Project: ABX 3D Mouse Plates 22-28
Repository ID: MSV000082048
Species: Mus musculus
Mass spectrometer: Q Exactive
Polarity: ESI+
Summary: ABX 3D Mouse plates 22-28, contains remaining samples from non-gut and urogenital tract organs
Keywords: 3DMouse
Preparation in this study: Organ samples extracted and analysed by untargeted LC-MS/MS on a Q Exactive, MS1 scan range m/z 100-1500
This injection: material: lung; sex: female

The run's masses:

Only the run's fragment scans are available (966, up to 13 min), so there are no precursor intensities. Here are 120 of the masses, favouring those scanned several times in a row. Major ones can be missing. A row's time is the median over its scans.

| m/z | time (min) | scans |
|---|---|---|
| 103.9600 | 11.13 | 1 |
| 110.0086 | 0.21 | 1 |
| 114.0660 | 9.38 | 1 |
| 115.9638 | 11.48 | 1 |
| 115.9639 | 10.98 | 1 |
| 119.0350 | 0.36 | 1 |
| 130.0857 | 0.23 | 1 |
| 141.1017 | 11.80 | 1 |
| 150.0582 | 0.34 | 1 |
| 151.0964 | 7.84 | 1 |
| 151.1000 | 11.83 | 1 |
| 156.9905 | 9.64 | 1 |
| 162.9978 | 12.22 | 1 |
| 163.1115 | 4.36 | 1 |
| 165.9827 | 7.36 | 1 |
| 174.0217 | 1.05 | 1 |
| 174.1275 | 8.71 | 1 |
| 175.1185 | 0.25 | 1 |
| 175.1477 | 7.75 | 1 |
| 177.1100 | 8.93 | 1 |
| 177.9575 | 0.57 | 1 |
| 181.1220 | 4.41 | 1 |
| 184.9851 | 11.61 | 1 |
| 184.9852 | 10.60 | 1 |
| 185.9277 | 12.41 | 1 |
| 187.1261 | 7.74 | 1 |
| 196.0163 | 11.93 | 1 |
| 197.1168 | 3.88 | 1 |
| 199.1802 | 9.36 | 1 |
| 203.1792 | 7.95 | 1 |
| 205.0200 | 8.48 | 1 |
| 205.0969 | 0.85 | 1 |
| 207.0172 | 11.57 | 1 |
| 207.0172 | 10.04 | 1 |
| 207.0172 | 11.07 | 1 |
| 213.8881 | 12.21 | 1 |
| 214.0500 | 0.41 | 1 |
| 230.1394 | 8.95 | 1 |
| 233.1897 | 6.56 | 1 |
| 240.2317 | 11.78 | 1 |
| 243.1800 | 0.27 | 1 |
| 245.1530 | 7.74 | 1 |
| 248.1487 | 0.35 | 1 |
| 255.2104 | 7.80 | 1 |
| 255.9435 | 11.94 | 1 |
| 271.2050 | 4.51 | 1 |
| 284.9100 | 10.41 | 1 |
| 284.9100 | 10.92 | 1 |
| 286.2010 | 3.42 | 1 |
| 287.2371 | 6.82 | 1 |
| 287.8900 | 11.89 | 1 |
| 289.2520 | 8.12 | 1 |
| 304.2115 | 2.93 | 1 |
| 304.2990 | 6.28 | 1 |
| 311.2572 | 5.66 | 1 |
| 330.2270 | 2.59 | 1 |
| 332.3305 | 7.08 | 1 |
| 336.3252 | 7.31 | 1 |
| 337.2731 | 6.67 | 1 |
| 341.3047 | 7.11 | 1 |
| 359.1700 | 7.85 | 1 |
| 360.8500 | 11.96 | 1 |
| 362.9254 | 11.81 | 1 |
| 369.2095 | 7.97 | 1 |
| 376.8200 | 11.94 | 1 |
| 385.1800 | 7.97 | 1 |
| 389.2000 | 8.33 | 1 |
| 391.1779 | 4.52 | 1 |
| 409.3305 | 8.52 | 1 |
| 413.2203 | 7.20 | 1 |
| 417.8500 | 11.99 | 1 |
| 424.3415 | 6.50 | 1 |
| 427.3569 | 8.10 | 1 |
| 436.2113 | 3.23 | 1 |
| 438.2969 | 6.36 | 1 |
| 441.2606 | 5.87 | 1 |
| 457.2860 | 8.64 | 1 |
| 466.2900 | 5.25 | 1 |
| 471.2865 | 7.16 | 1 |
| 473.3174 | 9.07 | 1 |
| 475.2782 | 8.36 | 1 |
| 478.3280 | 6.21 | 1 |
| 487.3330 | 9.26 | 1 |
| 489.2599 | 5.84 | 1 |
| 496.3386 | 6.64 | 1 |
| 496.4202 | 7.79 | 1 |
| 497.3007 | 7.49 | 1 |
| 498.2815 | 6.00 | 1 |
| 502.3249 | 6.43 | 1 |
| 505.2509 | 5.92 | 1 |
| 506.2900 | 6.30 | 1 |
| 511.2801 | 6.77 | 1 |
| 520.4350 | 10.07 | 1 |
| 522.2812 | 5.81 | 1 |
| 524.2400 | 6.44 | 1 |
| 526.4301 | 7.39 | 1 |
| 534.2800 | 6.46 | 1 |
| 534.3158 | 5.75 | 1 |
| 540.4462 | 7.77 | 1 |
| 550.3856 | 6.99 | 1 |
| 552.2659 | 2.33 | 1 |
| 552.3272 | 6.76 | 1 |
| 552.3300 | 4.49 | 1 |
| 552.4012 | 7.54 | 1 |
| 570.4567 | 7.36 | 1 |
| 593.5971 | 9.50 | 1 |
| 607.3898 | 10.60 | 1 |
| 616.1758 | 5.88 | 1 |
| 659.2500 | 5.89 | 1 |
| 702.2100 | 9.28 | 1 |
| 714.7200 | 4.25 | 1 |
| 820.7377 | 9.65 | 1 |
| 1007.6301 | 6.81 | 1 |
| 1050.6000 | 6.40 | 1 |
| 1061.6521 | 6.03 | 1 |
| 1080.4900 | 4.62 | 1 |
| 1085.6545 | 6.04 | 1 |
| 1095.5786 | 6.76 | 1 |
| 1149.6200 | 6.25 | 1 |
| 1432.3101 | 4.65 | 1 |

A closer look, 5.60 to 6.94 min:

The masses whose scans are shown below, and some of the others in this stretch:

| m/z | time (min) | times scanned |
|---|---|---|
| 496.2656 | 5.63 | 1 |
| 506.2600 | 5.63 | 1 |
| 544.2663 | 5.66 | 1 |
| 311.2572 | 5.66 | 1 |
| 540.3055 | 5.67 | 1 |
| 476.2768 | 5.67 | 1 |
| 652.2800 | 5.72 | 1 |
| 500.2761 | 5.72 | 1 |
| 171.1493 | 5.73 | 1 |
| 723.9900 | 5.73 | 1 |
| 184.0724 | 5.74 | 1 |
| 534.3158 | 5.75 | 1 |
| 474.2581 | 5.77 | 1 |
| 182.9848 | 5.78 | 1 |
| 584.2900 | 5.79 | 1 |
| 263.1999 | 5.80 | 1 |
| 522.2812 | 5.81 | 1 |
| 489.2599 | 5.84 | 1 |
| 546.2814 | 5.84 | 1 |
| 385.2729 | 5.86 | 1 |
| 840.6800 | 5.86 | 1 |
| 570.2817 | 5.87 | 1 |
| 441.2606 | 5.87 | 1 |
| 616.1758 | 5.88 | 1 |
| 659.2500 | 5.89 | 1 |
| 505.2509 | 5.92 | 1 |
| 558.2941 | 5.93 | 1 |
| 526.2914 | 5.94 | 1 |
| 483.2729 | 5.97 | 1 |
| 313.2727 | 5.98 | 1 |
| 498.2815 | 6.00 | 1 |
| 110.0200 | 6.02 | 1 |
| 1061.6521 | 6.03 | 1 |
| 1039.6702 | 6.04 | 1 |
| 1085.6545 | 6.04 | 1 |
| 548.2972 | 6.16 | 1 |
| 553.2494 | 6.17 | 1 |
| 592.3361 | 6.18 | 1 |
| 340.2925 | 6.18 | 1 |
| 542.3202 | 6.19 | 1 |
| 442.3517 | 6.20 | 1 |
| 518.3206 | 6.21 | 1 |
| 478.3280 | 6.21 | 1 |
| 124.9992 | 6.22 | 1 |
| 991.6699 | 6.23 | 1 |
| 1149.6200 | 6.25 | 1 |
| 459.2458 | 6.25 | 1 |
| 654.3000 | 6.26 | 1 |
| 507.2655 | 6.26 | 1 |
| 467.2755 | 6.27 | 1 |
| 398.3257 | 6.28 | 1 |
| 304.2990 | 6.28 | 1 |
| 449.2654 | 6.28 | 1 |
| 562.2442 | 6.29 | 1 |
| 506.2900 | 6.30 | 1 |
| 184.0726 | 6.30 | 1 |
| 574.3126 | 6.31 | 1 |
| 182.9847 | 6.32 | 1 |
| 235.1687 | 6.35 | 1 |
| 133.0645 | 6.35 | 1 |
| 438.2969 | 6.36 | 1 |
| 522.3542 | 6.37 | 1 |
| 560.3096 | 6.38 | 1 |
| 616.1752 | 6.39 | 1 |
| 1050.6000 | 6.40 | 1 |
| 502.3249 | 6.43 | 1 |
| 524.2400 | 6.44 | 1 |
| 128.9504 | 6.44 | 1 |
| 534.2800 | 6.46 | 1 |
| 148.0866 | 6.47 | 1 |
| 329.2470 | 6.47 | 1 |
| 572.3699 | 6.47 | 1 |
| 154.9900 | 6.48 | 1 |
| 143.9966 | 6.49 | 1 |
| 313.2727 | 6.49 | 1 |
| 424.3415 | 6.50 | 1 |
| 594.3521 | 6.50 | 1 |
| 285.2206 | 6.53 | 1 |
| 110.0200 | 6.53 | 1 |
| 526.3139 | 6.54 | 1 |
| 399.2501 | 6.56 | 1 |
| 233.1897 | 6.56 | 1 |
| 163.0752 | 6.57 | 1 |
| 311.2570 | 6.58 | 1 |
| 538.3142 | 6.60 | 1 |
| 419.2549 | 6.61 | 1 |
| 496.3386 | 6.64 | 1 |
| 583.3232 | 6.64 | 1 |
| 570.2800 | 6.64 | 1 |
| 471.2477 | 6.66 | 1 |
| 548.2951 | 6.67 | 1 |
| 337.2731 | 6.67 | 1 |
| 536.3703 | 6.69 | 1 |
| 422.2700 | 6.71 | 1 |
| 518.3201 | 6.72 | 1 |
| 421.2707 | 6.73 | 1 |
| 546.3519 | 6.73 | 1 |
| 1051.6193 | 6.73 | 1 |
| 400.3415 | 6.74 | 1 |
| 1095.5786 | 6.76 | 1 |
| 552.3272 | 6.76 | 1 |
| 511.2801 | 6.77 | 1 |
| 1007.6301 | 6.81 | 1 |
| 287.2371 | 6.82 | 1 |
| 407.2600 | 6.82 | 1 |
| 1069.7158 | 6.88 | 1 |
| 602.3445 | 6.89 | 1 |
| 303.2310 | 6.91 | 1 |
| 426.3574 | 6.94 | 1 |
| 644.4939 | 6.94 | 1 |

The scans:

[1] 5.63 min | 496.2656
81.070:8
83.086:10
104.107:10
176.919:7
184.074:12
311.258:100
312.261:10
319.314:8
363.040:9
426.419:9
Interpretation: Tentatively the lipid LPS 16:1 (C22H42NO9P, [M+H]+). A better scan would help confirm this.
Peak formulas, by exact mass: m/z 311.258 C19H35O3+ (loss of C3H8NO6P); m/z 184.074 C5H15NO4P+; m/z 104.107 C5H14NO+; m/z 83.086 C6H11+; m/z 81.070 C6H9+

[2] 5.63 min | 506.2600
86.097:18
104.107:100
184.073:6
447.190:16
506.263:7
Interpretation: Low-mass fragments fit 104.107 C5H14NO+, 86.097 C5H12N+. Often a marker: 104.107 (choline); isomers are possible.

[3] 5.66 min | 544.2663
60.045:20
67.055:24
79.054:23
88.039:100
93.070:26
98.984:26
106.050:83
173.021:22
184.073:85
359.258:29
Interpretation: Probably LPS 20:5, C26H42NO9P, as [M+H]+.
Peak formulas, by exact mass: m/z 359.258 C23H35O3+ (loss of C3H8NO6P); m/z 184.073 C5H15NO4P+; m/z 173.021 C3H10O6P+; m/z 106.050 C3H8NO3+; m/z 98.984 H4O4P+; m/z 93.070 C7H9+; m/z 88.039 C3H6NO2+; m/z 79.054 C6H7+; m/z 67.055 C5H7+; m/z 60.045 C2H6NO+

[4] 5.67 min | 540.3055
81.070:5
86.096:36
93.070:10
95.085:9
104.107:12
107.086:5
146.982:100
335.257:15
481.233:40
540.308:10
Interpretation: Tentatively the lipid LPC 18:3 (C26H48NO7P, [M+Na]+).
Peak formulas, by exact mass: m/z 540.308 C26H48NNaO7P+ (precursor); m/z 481.233 C23H39NaO7P+ (loss of C3H9N); m/z 335.257 C21H35O3+; m/z 146.982 C2H5NaO4P+; m/z 107.086 C8H11+; m/z 104.107 C5H14NO+; m/z 95.085 C7H11+; m/z 93.070 C7H9+; m/z 86.096 C5H12N+; m/z 81.070 C6H9+

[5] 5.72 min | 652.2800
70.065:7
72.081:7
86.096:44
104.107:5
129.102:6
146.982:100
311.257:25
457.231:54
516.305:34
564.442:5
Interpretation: Low-mass fragments fit 129.102 C6H13N2O+, 104.107 C5H14NO+, 86.096 C5H12N+, 72.081 C4H10N+, 70.065 C4H8N+. Often a marker: 86.096 (leucine or isoleucine immonium); isomers are possible.

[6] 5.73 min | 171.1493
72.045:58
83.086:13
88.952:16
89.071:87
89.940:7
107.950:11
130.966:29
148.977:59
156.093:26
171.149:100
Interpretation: [M+H]+ of C9H18N2O; best candidate, uncertain: 3-Cyclohexyl-1,1-dimethylurea, CN(C)C(=O)NC1CCCCC1.
Ranked candidates for C9H18N2O [M+H]+: 3-Cyclohexyl-1,1-dimethylurea, CN(C)C(=O)NC1CCCCC1 (0.58); other (0.42)
Peak formulas, by exact mass: m/z 171.149 C9H19N2O+ (precursor); m/z 89.071 C3H9N2O+ (loss of C6H10); m/z 83.086 C6H11+ (loss of C3H8N2O); m/z 72.045 C3H6NO+ (loss of C6H13N)

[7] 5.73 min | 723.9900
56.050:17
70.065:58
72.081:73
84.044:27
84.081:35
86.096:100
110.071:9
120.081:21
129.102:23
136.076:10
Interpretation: Low-mass fragments fit 136.076 C8H10NO+, 129.102 C6H13N2O+, 120.081 C8H10N+, 110.071 C5H8N3+, 86.096 C5H12N+, 84.081 C5H10N+, 84.044 C4H6NO+, 72.081 C4H10N+, 70.065 C4H8N+, 56.050 C3H6N+. Often a marker: 120.081 (phenylalanine immonium), 86.096 (leucine or isoleucine immonium), 84.081 (lysine or pipecolate immonium); isomers are possible.

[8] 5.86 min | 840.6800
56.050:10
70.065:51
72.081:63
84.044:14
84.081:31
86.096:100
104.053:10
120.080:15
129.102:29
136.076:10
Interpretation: Low-mass fragments fit 136.076 C8H10NO+, 129.102 C6H13N2O+, 120.080 C8H10N+, 86.096 C5H12N+, 84.081 C5H10N+, 84.044 C4H6NO+, 72.081 C4H10N+, 70.065 C4H8N+. Often a marker: 120.080 (phenylalanine immonium), 86.096 (leucine or isoleucine immonium), 84.081 (lysine or pipecolate immonium); isomers are possible.

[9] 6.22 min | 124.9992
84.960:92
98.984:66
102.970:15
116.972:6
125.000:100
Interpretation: Likely inorganic or metal-containing ion.

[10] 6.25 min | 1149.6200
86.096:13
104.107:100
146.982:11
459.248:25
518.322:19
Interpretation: Low-mass fragments fit 104.107 C5H14NO+, 86.096 C5H12N+. Often a marker: 104.107 (choline); isomers are possible.

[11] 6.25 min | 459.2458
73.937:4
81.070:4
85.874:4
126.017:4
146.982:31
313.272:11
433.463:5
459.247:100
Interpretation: Composition C21H41NaO7P+; not identified further. A better scan would help confirm this.
Peak formulas, by exact mass: m/z 459.247 C21H41NaO7P+ (precursor); m/z 146.982 C2H5NaO4P+; m/z 81.070 C6H9+

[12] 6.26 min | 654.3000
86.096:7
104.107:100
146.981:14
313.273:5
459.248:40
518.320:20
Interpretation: Low-mass fragments fit 104.107 C5H14NO+, 86.096 C5H12N+. Often a marker: 104.107 (choline); isomers are possible.

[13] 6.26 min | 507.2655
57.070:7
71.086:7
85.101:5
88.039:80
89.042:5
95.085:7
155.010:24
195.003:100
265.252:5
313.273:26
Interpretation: Low-mass fragments fit 95.085 C7H11+, 88.039 C3H6NO2+, 85.101 C6H13+, 71.086 C5H11+.

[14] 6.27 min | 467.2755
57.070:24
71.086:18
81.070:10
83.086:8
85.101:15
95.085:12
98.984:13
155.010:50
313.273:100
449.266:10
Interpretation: Ion formula probably C22H44O8P+. Likely class: Glycerophospholipids.
Peak formulas, by exact mass: m/z 449.266 C22H42O7P+ (loss of H2O); m/z 313.273 C19H37O3+ (loss of C3H7O5P); m/z 155.010 C3H8O5P+; m/z 98.984 H4O4P+; m/z 95.085 C7H11+; m/z 85.101 C6H13+; m/z 83.086 C6H11+; m/z 81.070 C6H9+; m/z 71.086 C5H11+; m/z 57.070 C4H9+

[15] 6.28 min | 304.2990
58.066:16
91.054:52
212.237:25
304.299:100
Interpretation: Likely Benzododecinium, CCCCCCCCCCCC[N+](C)(C)Cc1ccccc1 or a close isomer (C21H38N, [M]+). Likely class: Benzene and substituted derivatives.
Peak formulas, by exact mass: m/z 304.299 C21H38N+ (precursor); m/z 212.237 C14H30N+ (loss of C7H8); m/z 91.054 C7H7+; m/z 58.066 C3H8N+

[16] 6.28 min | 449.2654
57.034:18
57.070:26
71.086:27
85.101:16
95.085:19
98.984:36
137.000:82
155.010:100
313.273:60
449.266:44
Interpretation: Ion formula probably C24H42KO5+. This ion alone may not settle the call.
Peak formulas, by exact mass: m/z 449.266 C24H42KO5+ (precursor); m/z 313.273 C19H37O3+ (loss of C5H5KO2); m/z 155.010 C5H8KO3+; m/z 137.000 C5H6KO2+; m/z 98.984 C2H4KO2+; m/z 95.085 C7H11+; m/z 85.101 C6H13+; m/z 71.086 C5H11+; m/z 57.070 C4H9+; m/z 57.034 C3H5O+

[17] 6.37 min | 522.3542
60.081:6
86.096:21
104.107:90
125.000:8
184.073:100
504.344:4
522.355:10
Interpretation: Level 3: LPC 18:1 | C26H52NO7P | [M+H]+.
Peak formulas, by exact mass: m/z 522.355 C26H53NO7P+ (precursor); m/z 504.344 C26H51NO6P+ (loss of H2O); m/z 184.073 C5H15NO4P+; m/z 125.000 C2H6O4P+; m/z 104.107 C5H14NO+; m/z 86.096 C5H12N+; m/z 60.081 C3H10N+

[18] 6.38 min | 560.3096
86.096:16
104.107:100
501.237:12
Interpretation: Elutes with scan 17, and the two masses fit one molecule, C26H52NO7P, as [M+H]+ there and [M+K]+ here. Probably LPC 18:1, C26H52NO7P, as [M+K]+.
Peak formulas, by exact mass: m/z 501.237 C23H43KO7P+ (loss of C3H9N); m/z 104.107 C5H14NO+; m/z 86.096 C5H12N+

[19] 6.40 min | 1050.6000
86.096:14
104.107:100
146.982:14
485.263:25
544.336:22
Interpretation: Low-mass fragments fit 104.107 C5H14NO+, 86.096 C5H12N+. Often a marker: 104.107 (choline); isomers are possible.

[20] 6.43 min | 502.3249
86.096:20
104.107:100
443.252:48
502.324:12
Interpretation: Ion C24H50NNaO6P+, likely [M+Na]+ of C24H50NO6P; structure open. Likely class: Glycerophospholipids.
Peak formulas, by exact mass: m/z 502.324 C24H50NNaO6P+ (precursor); m/z 443.252 C21H41NaO6P+ (loss of C3H9N); m/z 104.107 C5H14NO+; m/z 86.096 C5H12N+

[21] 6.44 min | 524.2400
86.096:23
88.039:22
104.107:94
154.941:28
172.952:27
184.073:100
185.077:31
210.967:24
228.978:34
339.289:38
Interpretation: Low-mass fragments fit 104.107 C5H14NO+, 88.039 C3H6NO2+, 86.096 C5H12N+. Often a marker: 104.107 (choline); isomers are possible.

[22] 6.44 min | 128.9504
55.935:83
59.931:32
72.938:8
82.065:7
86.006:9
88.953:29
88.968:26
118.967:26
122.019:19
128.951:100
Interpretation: Likely inorganic or metal-containing ion.

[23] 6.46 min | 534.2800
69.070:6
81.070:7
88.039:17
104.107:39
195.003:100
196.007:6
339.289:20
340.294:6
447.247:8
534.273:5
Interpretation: Tentatively the lipid LPS 17:0 (C23H46NO9P, [M+Na]+). This ion alone may not settle the call.
Peak formulas, by exact mass: m/z 447.247 C20H41NaO7P+ (loss of C3H5NO2); m/z 339.289 C21H39O3+ (loss of C2H7NNaO6P); m/z 195.003 C3H9NaO6P+; m/z 104.107 C5H14NO+; m/z 88.039 C3H6NO2+; m/z 81.070 C6H9+; m/z 69.070 C5H9+

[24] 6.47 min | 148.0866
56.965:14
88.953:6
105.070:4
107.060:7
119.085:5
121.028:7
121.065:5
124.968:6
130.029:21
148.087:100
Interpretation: Ion formula probably C8H10N3+.

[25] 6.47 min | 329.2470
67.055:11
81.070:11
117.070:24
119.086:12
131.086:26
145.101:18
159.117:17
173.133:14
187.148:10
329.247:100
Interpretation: Probably FA 22:5;O, C22H34O3, as [M+H-H2O]+.
Peak formulas, by exact mass: m/z 329.247 C22H33O2+ (precursor); m/z 187.148 C14H19+ (loss of C8H14O2); m/z 173.133 C13H17+ (loss of C9H16O2); m/z 159.117 C12H15+ (loss of C10H18O2); m/z 145.101 C11H13+ (loss of C11H20O2); m/z 131.086 C10H11+ (loss of C12H22O2); m/z 119.086 C9H11+; m/z 117.070 C9H9+; m/z 81.070 C6H9+; m/z 67.055 C5H7+

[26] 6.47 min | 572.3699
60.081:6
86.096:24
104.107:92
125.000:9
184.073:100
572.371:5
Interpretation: Lipid: LPC 22:4 (C30H54NO7P, [M+H]+).
Peak formulas, by exact mass: m/z 572.371 C30H55NO7P+ (precursor); m/z 184.073 C5H15NO4P+; m/z 125.000 C2H6O4P+; m/z 104.107 C5H14NO+; m/z 86.096 C5H12N+; m/z 60.081 C3H10N+

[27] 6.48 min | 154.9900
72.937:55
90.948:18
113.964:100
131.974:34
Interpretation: Likely inorganic or metal-containing ion.

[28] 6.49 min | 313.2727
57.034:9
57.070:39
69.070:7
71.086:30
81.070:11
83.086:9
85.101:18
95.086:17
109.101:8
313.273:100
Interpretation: Probably MG 16:0, C19H38O4, as [M+H-H2O]+.
Peak formulas, by exact mass: m/z 313.273 C19H37O3+ (precursor); m/z 109.101 C8H13+; m/z 95.086 C7H11+; m/z 85.101 C6H13+; m/z 83.086 C6H11+; m/z 81.070 C6H9+; m/z 71.086 C5H11+; m/z 69.070 C5H9+; m/z 57.070 C4H9+; m/z 57.034 C3H5O+

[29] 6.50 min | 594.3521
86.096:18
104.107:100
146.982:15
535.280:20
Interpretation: Elutes with scan 26, and the two masses fit one molecule, C30H54NO7P, as [M+H]+ there and [M+Na]+ here. Tentatively the lipid LPC 22:4 (C30H54NO7P, [M+Na]+).
Peak formulas, by exact mass: m/z 535.280 C27H45NaO7P+ (loss of C3H9N); m/z 146.982 C2H5NaO4P+; m/z 104.107 C5H14NO+; m/z 86.096 C5H12N+

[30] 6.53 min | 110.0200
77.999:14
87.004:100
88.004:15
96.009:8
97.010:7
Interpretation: Likely inorganic or metal-containing ion. A better scan would help confirm this.

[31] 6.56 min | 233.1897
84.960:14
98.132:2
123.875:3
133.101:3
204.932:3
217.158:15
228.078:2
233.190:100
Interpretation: Composition C16H25O+; not identified further. A better scan would help confirm this.

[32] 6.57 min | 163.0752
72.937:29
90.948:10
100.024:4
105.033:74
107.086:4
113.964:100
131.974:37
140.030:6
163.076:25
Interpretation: Composition C10H11O2+; not identified further. Some main peaks are unassigned, so the spectrum may be mixed.

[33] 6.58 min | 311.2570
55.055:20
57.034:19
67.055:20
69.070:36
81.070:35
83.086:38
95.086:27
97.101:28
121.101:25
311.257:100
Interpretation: Tentatively the lipid MG 16:1 (C19H36O4, [M+H-H2O]+).
Peak formulas, by exact mass: m/z 311.257 C19H35O3+ (precursor); m/z 121.101 C9H13+ (loss of C10H22O3); m/z 97.101 C7H13+; m/z 95.086 C7H11+; m/z 83.086 C6H11+; m/z 81.070 C6H9+; m/z 69.070 C5H9+; m/z 67.055 C5H7+; m/z 57.034 C3H5O+; m/z 55.055 C4H7+

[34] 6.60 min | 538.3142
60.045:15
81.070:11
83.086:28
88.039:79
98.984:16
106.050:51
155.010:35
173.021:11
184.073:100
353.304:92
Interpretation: Tentatively the lipid LPS 19:1 (C25H48NO9P, [M+H]+).
Peak formulas, by exact mass: m/z 353.304 C22H41O3+ (loss of C3H8NO6P); m/z 184.073 C5H15NO4P+; m/z 173.021 C3H10O6P+; m/z 155.010 C3H8O5P+; m/z 106.050 C3H8NO3+; m/z 98.984 H4O4P+; m/z 88.039 C3H6NO2+; m/z 83.086 C6H11+; m/z 81.070 C6H9+; m/z 60.045 C2H6NO+

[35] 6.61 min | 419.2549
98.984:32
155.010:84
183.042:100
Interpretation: Formula candidates: C21H40O6P+ 0.75; C26H36NaO3+ 0.16. The first would be C21H39O6P as [M+H]+. If C21H40O6P+: peaks explained: 183.042 C5H12O5P+, 155.010 C3H8O5P+, 98.984 H4O4P+.

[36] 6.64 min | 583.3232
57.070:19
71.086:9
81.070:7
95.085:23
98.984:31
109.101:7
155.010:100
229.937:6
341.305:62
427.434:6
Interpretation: Probably LPI 18:0, C27H53O12P, as [M+H-H2O]+.
Peak formulas, by exact mass: m/z 341.305 C21H41O3+; m/z 155.010 C3H8O5P+; m/z 109.101 C8H13+; m/z 98.984 H4O4P+; m/z 95.085 C7H11+; m/z 81.070 C6H9+; m/z 71.086 C5H11+; m/z 57.070 C4H9+

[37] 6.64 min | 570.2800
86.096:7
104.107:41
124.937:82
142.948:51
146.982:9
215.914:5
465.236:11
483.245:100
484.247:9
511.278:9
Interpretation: Ion formula probably C28H45NO9P+. A better scan would help confirm this.

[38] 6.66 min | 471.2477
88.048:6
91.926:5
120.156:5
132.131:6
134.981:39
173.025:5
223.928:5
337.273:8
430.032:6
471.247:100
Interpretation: Tentatively CCCCCC=CCC=CCCCCCCCC(=O)OCC(O)COP(=O)(O)OC or a related isomer (C22H41O7P, [M+Na]+). Likely class: Glycerophospholipids. A better scan would help confirm this.
Peak formulas, by exact mass: m/z 471.247 C22H41NaO7P+ (precursor); m/z 337.273 C21H37O3+ (loss of CH4NaO4P); m/z 134.981 CH5NaO4P+

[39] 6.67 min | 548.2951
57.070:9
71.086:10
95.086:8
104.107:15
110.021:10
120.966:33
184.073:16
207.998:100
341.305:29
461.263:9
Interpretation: Probably LPS 18:0, C24H48NO9P, as [M+Na]+.
Peak formulas, by exact mass: m/z 461.263 C21H43NaO7P+ (loss of C3H5NO2); m/z 341.305 C21H41O3+; m/z 207.998 C3H8NNaO6P+; m/z 110.021 C3H5NNaO2+; m/z 104.107 C5H14NO+; m/z 95.086 C7H11+; m/z 71.086 C5H11+; m/z 57.070 C4H9+

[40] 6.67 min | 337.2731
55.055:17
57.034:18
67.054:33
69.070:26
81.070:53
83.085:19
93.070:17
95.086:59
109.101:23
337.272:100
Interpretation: Tentatively the lipid MG 18:2 (C21H38O4, [M+H-H2O]+).
Peak formulas, by exact mass: m/z 337.272 C21H37O3+ (precursor); m/z 109.101 C8H13+; m/z 95.086 C7H11+; m/z 93.070 C7H9+; m/z 83.085 C6H11+; m/z 81.070 C6H9+; m/z 69.070 C5H9+; m/z 67.054 C5H7+; m/z 57.034 C3H5O+; m/z 55.055 C4H7+

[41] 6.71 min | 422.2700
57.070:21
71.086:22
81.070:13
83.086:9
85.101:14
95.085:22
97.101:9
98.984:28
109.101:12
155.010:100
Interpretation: Low-mass fragments fit 109.101 C8H13+, 97.101 C7H13+, 95.085 C7H11+, 85.101 C6H13+, 83.086 C6H11+, 81.070 C6H9+, 71.086 C5H11+.

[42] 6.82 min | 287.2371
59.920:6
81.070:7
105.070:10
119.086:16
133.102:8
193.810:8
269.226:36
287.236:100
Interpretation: Ion C20H31O+, likely [M+H]+ of C20H30O; structure open.
Ranked candidates: Drostanolone, CC1CC2(C)C(CCC3C4CCC(O)C4(C)CCC32)CC1=O as [M+H-H2O]+ (0.16); C=C1CC23CCC1CC2C1(C)CCCC(C)(C=O)C1CC3 as [M+H]+ (0.04); oryzalexin S, CC1=CC2CCC3C(C)(CO)CC(O)CC3(C)C23CCC1C3 as [M+H-H2O]+ (0.04); other (0.76)
Peak formulas, by exact mass: m/z 287.236 C20H31O+ (precursor); m/z 269.226 C20H29+ (loss of H2O); m/z 133.102 C10H13+ (loss of C10H18O); m/z 119.086 C9H11+ (loss of C11H20O); m/z 105.070 C8H9+ (loss of C12H22O); m/z 81.070 C6H9+

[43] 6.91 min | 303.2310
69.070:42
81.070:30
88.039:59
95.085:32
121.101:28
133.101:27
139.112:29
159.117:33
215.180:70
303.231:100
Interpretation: Composition C20H31O2+; not identified further.
Peak formulas, by exact mass: m/z 303.231 C20H31O2+ (precursor); m/z 215.180 C16H23+ (loss of C4H8O2); m/z 159.117 C12H15+ (loss of C8H16O2); m/z 139.112 C9H15O+ (loss of C11H16O); m/z 133.101 C10H13+ (loss of C10H18O2); m/z 121.101 C9H13+ (loss of C11H18O2); m/z 95.085 C7H11+; m/z 81.070 C6H9+; m/z 69.070 C5H9+

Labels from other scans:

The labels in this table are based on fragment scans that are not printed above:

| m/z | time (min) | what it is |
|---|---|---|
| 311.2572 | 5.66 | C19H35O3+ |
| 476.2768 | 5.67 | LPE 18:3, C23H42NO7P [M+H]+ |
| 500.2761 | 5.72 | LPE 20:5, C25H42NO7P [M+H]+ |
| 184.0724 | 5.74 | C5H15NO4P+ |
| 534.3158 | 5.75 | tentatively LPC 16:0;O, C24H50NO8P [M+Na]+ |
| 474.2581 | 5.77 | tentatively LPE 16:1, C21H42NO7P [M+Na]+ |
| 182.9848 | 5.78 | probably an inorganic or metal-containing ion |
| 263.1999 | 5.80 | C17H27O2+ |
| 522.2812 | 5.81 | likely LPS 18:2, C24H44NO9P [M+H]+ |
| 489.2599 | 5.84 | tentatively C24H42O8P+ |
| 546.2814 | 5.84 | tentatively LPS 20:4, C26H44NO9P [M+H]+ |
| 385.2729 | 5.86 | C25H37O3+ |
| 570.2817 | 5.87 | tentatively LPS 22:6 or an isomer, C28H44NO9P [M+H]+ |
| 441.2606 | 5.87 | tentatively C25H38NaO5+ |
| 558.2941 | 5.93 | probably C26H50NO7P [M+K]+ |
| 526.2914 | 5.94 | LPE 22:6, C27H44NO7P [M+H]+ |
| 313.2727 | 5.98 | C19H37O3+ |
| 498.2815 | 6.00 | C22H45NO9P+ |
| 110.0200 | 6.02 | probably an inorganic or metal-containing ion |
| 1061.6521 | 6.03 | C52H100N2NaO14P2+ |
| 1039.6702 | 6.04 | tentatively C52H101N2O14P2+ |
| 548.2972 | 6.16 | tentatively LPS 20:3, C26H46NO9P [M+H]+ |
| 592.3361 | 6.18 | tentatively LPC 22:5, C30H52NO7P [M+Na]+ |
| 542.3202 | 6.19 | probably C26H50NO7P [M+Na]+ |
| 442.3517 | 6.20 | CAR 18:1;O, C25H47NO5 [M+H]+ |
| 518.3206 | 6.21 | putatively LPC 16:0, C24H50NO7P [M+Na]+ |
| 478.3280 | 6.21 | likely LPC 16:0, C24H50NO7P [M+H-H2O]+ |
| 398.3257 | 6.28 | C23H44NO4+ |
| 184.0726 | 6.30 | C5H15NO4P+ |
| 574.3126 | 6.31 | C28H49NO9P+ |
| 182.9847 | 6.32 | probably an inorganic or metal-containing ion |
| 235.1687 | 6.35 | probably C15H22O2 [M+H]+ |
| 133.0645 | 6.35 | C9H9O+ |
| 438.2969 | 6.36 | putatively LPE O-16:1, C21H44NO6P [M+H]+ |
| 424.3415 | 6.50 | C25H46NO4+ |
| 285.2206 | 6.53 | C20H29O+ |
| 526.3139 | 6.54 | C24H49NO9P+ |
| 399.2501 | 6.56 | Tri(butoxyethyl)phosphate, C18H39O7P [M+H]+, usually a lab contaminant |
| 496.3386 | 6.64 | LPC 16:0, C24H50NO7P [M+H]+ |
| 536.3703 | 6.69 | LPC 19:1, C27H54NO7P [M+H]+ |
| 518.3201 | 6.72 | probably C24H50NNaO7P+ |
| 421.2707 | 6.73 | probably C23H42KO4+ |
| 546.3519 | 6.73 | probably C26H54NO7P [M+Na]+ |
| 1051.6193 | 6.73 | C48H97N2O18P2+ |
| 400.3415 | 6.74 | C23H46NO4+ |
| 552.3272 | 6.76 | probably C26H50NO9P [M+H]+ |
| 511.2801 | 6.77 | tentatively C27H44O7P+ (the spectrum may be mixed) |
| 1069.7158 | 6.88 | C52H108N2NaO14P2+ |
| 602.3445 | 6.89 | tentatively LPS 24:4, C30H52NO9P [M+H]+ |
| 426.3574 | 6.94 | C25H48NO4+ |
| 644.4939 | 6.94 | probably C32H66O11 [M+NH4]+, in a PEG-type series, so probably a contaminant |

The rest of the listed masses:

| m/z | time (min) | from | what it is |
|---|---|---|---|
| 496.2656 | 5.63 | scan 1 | tentatively LPS 16:1, C22H42NO9P [M+H]+ |
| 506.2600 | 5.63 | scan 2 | unknown |
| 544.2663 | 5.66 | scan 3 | likely LPS 20:5, C26H42NO9P [M+H]+ |
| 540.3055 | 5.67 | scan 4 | tentatively LPC 18:3, C26H48NO7P [M+Na]+ |
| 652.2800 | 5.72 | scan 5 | unknown |
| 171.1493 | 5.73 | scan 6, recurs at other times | tentatively 3-Cyclohexyl-1,1-dimethylurea, C9H18N2O [M+H]+ (perhaps background, or a peak's tail) |
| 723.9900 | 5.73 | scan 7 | unknown |
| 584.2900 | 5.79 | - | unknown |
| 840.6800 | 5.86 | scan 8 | unknown |
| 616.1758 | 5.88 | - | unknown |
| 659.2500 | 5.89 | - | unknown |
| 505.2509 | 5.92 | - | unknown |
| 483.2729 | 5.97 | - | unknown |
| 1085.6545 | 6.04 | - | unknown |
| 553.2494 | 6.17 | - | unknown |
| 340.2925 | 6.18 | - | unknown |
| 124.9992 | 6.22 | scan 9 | probably an inorganic or metal-containing ion |
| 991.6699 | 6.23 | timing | probably [2M+H]+ of the molecule that gives 518.3206 (putatively LPC 16:0) |
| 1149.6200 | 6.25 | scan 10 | unknown |
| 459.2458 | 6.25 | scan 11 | probably C21H41NaO7P+ |
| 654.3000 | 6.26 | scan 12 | unknown |
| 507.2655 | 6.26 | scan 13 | unknown |
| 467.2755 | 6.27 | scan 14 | tentatively C22H44O8P+ |
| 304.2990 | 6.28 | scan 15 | likely Benzododecinium or an isomer, C21H38N [M]+, usually a lab contaminant |
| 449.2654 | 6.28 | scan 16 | tentatively C24H42KO5+ |
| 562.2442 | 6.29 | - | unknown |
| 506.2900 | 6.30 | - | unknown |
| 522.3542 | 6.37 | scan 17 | LPC 18:1, C26H52NO7P [M+H]+ |
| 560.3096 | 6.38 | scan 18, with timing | probably [M+K]+ of the molecule that gives 522.3542 (LPC 18:1) |
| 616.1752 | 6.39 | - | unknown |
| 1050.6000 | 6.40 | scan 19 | unknown |
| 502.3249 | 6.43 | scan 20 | probably C24H50NO6P [M+Na]+ |
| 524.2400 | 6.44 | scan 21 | unknown |
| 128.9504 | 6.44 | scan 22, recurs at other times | probably an inorganic or metal-containing ion (perhaps background, or a peak's tail) |
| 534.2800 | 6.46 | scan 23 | tentatively LPS 17:0, C23H46NO9P [M+Na]+ |
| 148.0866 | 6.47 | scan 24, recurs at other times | tentatively C8H10N3+ (perhaps background, or a peak's tail) |
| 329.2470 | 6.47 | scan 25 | likely FA 22:5;O, C22H34O3 [M+H-H2O]+ |
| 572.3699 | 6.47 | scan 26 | LPC 22:4, C30H54NO7P [M+H]+ |
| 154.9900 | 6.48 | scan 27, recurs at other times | probably an inorganic or metal-containing ion (perhaps background, or a peak's tail) |
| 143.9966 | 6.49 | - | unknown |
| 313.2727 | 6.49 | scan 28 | likely MG 16:0, C19H38O4 [M+H-H2O]+ |
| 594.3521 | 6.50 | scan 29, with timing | probably [M+Na]+ of the molecule that gives 572.3699 (LPC 22:4) |
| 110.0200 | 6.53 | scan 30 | probably an inorganic or metal-containing ion |
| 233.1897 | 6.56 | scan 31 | probably C16H25O+ |
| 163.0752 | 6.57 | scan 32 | probably C10H11O2+ (the spectrum may be mixed) |
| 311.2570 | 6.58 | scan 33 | tentatively MG 16:1, C19H36O4 [M+H-H2O]+ |
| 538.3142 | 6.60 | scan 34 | tentatively LPS 19:1, C25H48NO9P [M+H]+ |
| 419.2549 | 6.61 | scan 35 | unknown |
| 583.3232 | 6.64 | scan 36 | likely LPI 18:0, C27H53O12P [M+H-H2O]+ |
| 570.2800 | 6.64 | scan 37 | tentatively C28H45NO9P+ |
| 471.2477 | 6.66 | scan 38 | tentatively CCCCCC=CCC=CCCCCCCCC(=O)OCC(O)COP(=O)(O)OC or an isomer, C22H41O7P [M+Na]+ |
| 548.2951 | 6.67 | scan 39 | likely LPS 18:0, C24H48NO9P [M+Na]+ |
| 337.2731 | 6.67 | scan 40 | tentatively MG 18:2, C21H38O4 [M+H-H2O]+ |
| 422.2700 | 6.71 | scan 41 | unknown |
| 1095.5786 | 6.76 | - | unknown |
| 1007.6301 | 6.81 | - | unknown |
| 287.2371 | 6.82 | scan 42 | probably C20H30O [M+H]+ |
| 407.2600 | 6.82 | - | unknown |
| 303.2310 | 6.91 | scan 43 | C20H31O2+ |

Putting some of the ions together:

- At 6.21 min, 2 masses probably come from one molecule, putatively LPC 16:0 (C24H50NO7P): 518.3206 [M+Na]+ and 991.6699 [2M+H]+.
- At 6.37 min, 2 masses probably come from one molecule, LPC 18:1 (C26H52NO7P): 522.3542 [M+H]+ and 560.3096 [M+K]+.
- At 6.47 min, 2 masses probably come from one molecule, LPC 22:4 (C30H54NO7P): 572.3699 [M+H]+ and 594.3521 [M+Na]+.